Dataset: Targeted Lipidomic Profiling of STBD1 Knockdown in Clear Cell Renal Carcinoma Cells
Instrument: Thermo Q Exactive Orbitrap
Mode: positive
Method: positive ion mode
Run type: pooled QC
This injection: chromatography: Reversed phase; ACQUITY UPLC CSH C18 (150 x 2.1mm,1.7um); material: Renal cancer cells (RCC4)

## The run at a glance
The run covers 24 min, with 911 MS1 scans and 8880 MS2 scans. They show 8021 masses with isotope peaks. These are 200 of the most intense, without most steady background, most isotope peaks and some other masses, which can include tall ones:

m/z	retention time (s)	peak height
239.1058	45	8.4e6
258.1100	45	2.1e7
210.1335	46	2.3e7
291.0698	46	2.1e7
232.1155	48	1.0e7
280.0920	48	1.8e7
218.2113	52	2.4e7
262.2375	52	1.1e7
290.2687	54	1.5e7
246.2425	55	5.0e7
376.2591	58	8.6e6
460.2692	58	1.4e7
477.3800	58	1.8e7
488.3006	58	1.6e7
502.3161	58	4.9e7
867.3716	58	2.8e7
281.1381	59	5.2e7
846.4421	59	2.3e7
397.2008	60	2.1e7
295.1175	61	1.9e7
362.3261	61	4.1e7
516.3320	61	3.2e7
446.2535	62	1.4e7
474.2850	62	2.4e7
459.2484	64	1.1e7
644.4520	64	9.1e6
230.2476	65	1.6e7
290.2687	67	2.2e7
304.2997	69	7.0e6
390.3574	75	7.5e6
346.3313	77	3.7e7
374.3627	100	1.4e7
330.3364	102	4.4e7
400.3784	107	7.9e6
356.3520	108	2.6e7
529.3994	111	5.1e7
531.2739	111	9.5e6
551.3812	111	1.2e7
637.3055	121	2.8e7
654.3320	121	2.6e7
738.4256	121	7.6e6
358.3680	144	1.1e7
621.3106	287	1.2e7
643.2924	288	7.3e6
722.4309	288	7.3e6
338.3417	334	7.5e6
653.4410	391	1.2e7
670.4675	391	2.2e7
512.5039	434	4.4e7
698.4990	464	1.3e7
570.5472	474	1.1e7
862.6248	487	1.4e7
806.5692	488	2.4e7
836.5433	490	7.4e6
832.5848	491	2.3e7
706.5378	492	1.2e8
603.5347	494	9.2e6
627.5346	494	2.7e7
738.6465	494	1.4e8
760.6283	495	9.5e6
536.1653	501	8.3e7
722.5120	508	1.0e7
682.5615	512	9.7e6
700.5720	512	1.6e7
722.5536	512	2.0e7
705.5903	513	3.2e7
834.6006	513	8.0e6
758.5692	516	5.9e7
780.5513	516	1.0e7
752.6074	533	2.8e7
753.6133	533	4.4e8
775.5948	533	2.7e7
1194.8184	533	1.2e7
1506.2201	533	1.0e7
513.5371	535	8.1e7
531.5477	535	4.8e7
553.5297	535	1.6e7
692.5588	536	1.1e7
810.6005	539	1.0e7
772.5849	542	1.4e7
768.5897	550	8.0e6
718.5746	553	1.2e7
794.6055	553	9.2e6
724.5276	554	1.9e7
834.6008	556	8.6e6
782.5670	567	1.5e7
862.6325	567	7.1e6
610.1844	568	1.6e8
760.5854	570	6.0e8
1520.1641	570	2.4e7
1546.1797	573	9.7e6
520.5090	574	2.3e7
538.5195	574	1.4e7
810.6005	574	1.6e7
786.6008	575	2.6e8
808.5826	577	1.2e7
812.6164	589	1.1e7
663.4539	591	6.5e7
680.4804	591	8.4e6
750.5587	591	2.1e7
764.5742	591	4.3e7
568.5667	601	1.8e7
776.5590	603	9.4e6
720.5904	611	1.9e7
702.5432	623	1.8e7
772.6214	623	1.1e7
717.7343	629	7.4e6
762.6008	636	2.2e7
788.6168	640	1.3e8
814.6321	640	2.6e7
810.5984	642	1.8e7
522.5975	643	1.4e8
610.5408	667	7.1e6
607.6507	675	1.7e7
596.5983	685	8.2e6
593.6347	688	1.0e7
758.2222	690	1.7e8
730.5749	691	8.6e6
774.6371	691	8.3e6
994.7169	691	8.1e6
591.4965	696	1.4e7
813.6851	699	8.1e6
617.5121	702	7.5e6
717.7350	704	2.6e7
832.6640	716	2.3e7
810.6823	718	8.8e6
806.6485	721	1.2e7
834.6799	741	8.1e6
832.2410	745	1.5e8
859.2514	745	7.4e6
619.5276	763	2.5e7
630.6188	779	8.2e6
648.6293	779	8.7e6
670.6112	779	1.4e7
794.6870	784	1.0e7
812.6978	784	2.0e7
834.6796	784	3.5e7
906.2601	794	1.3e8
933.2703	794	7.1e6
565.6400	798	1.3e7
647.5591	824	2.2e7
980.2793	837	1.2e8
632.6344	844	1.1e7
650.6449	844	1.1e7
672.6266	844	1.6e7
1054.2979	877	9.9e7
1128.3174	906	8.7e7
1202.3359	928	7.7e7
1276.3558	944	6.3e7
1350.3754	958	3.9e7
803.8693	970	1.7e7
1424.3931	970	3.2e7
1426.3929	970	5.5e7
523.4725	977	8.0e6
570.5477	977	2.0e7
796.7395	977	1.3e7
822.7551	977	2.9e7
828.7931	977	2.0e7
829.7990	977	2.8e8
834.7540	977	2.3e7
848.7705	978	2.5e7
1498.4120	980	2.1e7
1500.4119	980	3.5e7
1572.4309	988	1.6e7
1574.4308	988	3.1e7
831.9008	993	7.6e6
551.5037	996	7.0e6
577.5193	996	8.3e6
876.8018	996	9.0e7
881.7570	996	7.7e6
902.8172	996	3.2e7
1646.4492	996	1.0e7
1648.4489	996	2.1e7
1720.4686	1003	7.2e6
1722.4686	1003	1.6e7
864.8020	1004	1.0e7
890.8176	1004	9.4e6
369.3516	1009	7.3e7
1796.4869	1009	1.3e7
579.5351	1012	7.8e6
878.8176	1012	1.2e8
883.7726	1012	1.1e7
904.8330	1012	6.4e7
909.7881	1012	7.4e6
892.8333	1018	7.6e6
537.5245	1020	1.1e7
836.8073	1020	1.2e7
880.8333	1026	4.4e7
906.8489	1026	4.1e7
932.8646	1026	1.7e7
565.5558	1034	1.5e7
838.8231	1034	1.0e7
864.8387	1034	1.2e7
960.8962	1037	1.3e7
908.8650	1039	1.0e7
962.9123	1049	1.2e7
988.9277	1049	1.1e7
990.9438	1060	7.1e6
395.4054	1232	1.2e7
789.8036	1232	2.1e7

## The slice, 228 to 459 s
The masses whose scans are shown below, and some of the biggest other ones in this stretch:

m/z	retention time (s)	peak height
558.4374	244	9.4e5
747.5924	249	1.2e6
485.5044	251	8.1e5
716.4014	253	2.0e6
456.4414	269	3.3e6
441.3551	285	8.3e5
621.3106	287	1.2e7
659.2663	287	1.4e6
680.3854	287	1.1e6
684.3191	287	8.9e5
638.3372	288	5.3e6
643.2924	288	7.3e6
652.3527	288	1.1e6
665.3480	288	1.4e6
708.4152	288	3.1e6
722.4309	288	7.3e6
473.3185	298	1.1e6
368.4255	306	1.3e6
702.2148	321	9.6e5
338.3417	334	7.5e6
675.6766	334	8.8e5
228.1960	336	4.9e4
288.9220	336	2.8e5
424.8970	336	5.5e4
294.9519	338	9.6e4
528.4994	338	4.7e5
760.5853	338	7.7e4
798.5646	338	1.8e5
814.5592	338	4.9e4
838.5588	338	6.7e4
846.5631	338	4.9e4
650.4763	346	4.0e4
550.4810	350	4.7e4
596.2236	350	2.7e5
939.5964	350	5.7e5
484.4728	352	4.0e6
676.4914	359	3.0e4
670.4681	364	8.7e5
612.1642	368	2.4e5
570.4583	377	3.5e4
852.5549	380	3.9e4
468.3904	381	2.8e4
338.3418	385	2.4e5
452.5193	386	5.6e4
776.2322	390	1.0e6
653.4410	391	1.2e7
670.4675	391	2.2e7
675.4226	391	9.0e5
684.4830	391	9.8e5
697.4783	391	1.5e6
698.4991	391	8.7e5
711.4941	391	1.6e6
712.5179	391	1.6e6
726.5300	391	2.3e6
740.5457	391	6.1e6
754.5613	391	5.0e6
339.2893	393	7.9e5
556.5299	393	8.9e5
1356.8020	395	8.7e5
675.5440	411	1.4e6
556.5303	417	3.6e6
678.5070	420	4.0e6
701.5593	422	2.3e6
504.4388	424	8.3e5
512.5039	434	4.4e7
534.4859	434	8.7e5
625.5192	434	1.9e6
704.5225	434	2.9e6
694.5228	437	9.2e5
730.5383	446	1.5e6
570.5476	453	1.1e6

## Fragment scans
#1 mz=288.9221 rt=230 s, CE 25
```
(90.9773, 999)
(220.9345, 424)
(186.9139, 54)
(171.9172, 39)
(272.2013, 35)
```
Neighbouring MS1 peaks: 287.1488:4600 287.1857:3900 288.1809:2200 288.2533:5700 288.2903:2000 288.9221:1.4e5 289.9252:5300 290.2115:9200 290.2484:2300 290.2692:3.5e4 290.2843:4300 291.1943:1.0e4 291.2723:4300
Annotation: Reads as inorganic or metal-containing ion.

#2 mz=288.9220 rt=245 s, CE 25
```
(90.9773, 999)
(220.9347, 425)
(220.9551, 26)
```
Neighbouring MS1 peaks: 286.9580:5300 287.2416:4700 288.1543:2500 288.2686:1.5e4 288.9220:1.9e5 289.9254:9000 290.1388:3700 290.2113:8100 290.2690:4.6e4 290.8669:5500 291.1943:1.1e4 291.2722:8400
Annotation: Reads as inorganic or metal-containing ion.

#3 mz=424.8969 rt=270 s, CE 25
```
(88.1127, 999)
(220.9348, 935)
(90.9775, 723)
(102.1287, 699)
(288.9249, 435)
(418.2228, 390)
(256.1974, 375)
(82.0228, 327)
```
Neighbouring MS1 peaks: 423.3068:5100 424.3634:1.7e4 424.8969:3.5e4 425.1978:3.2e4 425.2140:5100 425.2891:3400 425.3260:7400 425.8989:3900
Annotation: Reads as inorganic or metal-containing ion. The spectrum may be mixed.

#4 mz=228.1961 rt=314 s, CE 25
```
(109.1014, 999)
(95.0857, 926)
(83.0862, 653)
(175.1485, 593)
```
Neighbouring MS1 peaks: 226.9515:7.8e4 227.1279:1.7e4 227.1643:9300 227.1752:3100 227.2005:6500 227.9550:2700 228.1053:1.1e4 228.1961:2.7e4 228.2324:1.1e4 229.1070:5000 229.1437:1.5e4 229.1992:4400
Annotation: The ion is C13H26NO2+. Class: Carboxylic acids and derivatives.

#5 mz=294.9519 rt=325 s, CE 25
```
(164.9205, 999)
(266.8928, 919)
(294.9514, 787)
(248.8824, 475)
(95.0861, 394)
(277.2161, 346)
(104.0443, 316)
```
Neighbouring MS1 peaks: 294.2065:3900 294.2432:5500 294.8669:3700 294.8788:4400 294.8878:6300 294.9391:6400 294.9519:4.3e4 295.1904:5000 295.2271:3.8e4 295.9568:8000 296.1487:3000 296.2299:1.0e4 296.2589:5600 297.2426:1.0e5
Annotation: Reads as inorganic or metal-containing ion. The spectrum may be mixed.

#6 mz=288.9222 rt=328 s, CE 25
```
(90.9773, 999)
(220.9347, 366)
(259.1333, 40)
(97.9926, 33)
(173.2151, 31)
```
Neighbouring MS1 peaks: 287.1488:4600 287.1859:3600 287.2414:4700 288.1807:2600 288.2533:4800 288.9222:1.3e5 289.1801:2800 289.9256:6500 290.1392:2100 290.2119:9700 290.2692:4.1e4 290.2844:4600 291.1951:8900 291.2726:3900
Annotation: Reads as inorganic or metal-containing ion.

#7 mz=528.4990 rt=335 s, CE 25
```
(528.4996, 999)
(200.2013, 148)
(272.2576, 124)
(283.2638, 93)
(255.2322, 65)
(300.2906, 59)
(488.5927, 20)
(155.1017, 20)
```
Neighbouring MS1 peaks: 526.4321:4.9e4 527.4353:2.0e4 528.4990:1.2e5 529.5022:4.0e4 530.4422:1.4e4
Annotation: Best ion formula, uncertain: C32H66NO4+.
Structure candidates for C32H65NO4 [M+H]+, most likely first: CCCCCCCCCCCCCCCC(=O)OCCN(CCCCCCCCCC)CCOCCO (in silico): 0.10 | something else: 0.90

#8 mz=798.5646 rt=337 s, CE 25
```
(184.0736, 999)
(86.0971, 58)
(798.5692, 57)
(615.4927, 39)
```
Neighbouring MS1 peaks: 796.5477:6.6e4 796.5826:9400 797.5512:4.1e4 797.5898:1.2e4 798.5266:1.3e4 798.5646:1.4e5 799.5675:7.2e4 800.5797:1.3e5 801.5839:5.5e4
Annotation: [M+H]+ of PC 36:4;O, C44H80NO9P.

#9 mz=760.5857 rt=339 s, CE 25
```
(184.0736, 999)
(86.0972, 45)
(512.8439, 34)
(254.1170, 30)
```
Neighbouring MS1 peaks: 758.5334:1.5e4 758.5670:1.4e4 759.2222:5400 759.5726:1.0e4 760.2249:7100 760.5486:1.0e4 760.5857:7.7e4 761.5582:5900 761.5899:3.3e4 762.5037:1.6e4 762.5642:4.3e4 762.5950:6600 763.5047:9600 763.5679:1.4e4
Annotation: [M+H]+ of PC 34:1, C42H82NO8P.

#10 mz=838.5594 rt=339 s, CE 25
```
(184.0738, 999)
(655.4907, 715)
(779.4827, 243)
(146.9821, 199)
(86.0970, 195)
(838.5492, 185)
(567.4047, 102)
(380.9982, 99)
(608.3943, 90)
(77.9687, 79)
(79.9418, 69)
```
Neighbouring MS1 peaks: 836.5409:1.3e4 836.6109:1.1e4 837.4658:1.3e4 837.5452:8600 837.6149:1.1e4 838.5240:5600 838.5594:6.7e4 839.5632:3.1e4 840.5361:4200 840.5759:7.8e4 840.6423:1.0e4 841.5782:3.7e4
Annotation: The ion is C46H81NO10P+. Class: Glycerophospholipids.

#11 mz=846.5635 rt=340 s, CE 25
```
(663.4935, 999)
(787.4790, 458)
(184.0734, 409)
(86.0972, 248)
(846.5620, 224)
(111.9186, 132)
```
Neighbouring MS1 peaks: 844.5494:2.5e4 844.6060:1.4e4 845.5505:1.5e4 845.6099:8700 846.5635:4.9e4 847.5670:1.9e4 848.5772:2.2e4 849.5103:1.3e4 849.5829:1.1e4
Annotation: Tentatively the lipid PC 38:5;O (C46H82NO9P, [M+Na]+).

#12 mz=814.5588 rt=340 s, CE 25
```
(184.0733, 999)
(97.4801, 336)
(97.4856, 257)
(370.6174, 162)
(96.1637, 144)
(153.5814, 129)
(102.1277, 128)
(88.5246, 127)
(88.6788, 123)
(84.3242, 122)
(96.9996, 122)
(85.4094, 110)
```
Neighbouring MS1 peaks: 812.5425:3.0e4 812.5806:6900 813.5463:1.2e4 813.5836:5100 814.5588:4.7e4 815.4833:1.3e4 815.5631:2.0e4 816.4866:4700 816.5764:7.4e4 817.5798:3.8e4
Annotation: Best ion formula, uncertain: C44H81NO10P+. Some main peaks are unassigned, so the spectrum may be mixed.

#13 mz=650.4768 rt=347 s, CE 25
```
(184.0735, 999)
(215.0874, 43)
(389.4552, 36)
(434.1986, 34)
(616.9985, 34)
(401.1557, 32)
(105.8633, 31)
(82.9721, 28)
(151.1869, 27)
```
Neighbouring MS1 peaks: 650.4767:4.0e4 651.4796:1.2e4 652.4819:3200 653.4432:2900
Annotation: PC 26:0, C34H68NO8P, [M+H]+; phosphatidylcholine by its class-specific fragments.

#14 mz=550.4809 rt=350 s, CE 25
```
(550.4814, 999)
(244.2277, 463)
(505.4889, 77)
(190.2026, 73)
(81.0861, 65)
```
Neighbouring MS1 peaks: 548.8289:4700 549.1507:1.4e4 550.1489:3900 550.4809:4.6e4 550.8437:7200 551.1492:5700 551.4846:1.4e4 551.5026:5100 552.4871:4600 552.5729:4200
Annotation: The ion is C32H65NNaO4+. Another ion of the same compound would help confirm this.

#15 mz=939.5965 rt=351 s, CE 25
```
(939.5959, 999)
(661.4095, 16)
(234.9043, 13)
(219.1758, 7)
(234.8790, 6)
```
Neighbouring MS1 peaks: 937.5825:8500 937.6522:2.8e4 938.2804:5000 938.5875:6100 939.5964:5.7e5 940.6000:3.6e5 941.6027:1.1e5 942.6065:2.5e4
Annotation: [M+Na]+ of C56H84O10; best candidate, uncertain: CC(C)(C)c1cc(CCC(=O)OCC(CO)(COC(=O)CCc2cc(C(C)(C)C)c(O)c(C(C)(C)C)c2)COC(=O)CCc2cc(C(C)(C)C)c(O)c(C(C)(C)C)c2)cc(C(C)(C)C)c1O. This scan alone may not settle the call.
Structure candidates for C56H84O10 [M+Na]+, most likely first: CC(C)(C)c1cc(CCC(=O)OCC(CO)(COC(=O)CCc2cc(C(C)(C)C)c(O)c(C(C)(C)C)c2)COC(=O)CCc2cc(C(C)(C)C)c(O)c(C(C)(C)C)c2)cc(C(C)(C)C)c1O: 0.63 | something else: 0.37

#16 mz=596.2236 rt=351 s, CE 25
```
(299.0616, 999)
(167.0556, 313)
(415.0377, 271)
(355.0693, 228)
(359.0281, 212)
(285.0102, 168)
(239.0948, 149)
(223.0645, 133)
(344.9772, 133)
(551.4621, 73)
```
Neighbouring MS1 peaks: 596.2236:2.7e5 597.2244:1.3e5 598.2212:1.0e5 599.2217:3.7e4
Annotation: Reads as siloxane background ion.

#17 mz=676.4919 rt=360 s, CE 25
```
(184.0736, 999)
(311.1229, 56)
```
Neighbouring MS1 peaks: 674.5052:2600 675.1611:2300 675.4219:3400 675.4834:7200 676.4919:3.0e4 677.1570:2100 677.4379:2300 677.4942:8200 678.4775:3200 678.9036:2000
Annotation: Probably PC 28:1, C36H70NO8P, as [M+H]+. This scan alone may not settle the call.

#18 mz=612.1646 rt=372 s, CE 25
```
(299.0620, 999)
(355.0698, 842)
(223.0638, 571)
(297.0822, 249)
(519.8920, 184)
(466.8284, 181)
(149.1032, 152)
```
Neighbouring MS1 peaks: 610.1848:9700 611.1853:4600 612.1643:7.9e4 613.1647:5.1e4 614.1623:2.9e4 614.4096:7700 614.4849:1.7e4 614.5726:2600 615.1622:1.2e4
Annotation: Reads as siloxane background ion.

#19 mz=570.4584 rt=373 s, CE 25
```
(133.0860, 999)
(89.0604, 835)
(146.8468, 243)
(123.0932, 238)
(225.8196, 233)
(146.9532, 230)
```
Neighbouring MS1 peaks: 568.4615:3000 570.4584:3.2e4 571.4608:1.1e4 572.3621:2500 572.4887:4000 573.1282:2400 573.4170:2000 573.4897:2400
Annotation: Ion C29H64NO9+, likely [M+NH4]+ of C29H60O9; structure open. Class: Organooxygen compounds. This scan alone may not settle the call.
Structure candidates for C29H60O9 [M+NH4]+, most likely first: CCCCCCCCCCCCCOCCOCCOCCOCCOCCOCCOCCOCCO: 0.29 | CC(C)CCCCCCCCCCOCCOCCOCCOCCOCCOCCOCCOCCO: 0.04 | CCCCCCCCCCCCOCC(C)OCCOCCOCCOCCOCCOCCOCCO: 0.03 | something else: 0.64

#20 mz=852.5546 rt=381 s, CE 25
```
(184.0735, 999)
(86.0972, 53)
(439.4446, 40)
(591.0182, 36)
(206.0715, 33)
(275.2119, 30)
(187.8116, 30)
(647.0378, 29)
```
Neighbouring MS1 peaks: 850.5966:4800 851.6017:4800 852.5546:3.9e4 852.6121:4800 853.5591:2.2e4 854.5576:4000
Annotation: Fragments are those of a phosphatidylcholine. Mass fits PC 42:11, C50H78NO8P, as [M+H]+.

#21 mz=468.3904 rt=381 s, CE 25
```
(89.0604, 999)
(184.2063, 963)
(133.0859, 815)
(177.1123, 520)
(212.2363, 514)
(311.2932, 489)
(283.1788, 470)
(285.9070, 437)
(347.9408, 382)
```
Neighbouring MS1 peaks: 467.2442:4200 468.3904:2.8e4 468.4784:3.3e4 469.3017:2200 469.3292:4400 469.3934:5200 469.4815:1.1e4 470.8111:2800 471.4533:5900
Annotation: Best ion formula, uncertain: C24H54NO7+. The call may need more than this one scan. The spectrum may be mixed.

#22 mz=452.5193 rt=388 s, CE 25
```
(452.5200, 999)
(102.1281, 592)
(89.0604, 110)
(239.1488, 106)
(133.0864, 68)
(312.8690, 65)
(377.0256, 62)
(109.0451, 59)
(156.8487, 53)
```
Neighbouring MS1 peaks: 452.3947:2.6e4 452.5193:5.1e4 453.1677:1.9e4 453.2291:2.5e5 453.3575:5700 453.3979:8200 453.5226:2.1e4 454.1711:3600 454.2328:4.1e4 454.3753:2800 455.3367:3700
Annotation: Best ion formula, uncertain: C31H66N+. Class: Organonitrogen compounds.

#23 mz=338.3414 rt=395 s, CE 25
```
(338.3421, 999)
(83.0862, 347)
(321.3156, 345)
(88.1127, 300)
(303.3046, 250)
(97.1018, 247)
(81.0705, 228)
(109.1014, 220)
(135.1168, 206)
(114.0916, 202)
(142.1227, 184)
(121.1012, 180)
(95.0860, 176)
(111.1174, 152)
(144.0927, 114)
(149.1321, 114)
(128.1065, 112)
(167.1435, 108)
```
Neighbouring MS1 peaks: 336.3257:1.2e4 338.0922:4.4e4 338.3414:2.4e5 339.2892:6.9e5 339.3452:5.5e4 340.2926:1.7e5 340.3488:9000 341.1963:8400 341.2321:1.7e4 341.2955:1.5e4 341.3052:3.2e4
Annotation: Mass differences fit NH3 to 321.3156, H2O + NH3 to 303.3046. Ion C22H44NO+, likely [M+H]+ of C22H43NO; structure open. Class: Fatty Acyls.

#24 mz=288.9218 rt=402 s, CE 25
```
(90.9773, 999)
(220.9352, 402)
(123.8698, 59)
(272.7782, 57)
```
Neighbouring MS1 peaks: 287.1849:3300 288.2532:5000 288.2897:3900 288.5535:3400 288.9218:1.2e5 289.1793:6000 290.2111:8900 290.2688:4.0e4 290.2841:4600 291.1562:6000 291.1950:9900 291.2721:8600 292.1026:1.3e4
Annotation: Reads as inorganic or metal-containing ion.

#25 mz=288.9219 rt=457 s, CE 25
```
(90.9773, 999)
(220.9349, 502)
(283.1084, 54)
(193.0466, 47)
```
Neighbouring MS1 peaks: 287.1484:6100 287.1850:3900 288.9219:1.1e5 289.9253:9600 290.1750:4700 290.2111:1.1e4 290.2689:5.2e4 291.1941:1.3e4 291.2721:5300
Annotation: Reads as inorganic or metal-containing ion.

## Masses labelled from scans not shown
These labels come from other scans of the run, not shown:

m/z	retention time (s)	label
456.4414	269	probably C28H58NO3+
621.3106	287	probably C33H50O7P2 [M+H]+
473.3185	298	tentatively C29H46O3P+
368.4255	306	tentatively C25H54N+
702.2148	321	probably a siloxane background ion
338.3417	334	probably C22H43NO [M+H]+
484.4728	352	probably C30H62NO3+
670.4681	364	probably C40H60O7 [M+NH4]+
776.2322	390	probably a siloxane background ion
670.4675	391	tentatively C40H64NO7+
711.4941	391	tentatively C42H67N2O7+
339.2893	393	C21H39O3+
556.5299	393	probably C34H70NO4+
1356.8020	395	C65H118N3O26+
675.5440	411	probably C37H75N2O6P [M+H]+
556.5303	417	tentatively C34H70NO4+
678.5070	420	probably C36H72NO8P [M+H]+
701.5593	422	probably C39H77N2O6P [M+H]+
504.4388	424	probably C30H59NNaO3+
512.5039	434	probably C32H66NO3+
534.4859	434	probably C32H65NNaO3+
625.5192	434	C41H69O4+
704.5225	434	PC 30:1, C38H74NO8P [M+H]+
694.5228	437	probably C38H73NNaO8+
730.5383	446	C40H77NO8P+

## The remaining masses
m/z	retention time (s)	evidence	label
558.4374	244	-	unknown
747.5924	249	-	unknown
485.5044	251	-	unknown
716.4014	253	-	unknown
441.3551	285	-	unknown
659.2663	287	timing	probably [M+K]+ of the molecule that gives 621.3106 (C33H50O7P2)
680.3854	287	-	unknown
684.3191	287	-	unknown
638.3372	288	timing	probably [M+NH4]+ of the molecule that gives 621.3106 (C33H50O7P2)
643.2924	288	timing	probably [M+Na]+ of the molecule that gives 621.3106 (C33H50O7P2)
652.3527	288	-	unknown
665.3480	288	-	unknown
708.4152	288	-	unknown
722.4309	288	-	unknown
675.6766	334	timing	probably [2M+H]+ of the molecule that gives 338.3417 (C22H43NO)
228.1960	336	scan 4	C13H26NO2+
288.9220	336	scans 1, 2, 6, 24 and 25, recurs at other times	probably an inorganic or metal-containing ion (perhaps background, or a peak's tail)
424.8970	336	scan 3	probably an inorganic or metal-containing ion
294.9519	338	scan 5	probably an inorganic or metal-containing ion
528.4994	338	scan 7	tentatively C32H66NO4+
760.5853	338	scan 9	PC 34:1, C42H82NO8P [M+H]+
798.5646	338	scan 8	PC 36:4;O, C44H80NO9P [M+H]+
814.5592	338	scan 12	tentatively C44H81NO10P+ (the spectrum may be mixed)
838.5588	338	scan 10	C46H81NO10P+
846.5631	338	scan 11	tentatively PC 38:5;O, C46H82NO9P [M+Na]+
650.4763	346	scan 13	PC 26:0, C34H68NO8P [M+H]+
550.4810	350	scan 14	probably C32H65NNaO4+
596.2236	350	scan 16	probably a siloxane background ion
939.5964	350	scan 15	tentatively CC(C)(C)c1cc(CCC(=O)OCC(CO)(COC(=O)CCc2cc(C(C)(C)C)c(O)c(C(C)(C)C)c2)COC(=O)CCc2cc(C(C)(C)C)c(O)c(C(C)(C)C)c2)cc(C(C)(C)C)c1O, C56H84O10 [M+Na]+, usually a lab contaminant
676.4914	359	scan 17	likely PC 28:1, C36H70NO8P [M+H]+
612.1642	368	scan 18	probably a siloxane background ion
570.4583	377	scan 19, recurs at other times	probably C29H60O9 [M+NH4]+ (perhaps background, or a peak's tail)
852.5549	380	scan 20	PC 42:11, C50H78NO8P [M+H]+
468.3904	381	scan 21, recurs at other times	tentatively C24H54NO7+ (the spectrum may be mixed) (perhaps background, or a peak's tail)
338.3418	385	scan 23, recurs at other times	probably C22H43NO [M+H]+ (perhaps background, or a peak's tail)
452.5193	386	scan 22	tentatively C31H66N+
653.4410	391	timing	probably [M+H]+ of the molecule that gives 670.4675 (tentatively C40H60O7)
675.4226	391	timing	probably [M+Na]+ of the molecule that gives 670.4675 (tentatively C40H60O7)
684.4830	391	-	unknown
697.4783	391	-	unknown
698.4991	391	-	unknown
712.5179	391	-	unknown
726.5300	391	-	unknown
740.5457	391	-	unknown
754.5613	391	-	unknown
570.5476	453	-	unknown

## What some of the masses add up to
- At 287 s, 4 masses probably come from one molecule, C33H50O7P2: 621.3106 [M+H]+, 643.2924 [M+Na]+, 638.3372 [M+NH4]+ and 659.2663 [M+K]+.
- At 334 s, 2 masses probably come from one molecule, C22H43NO: 338.3417 [M+H]+ and 675.6766 [2M+H]+.
- At 391 s, 3 masses probably come from one molecule, C40H60O7: 670.4675 [M+NH4]+, 653.4410 [M+H]+ and 675.4226 [M+Na]+.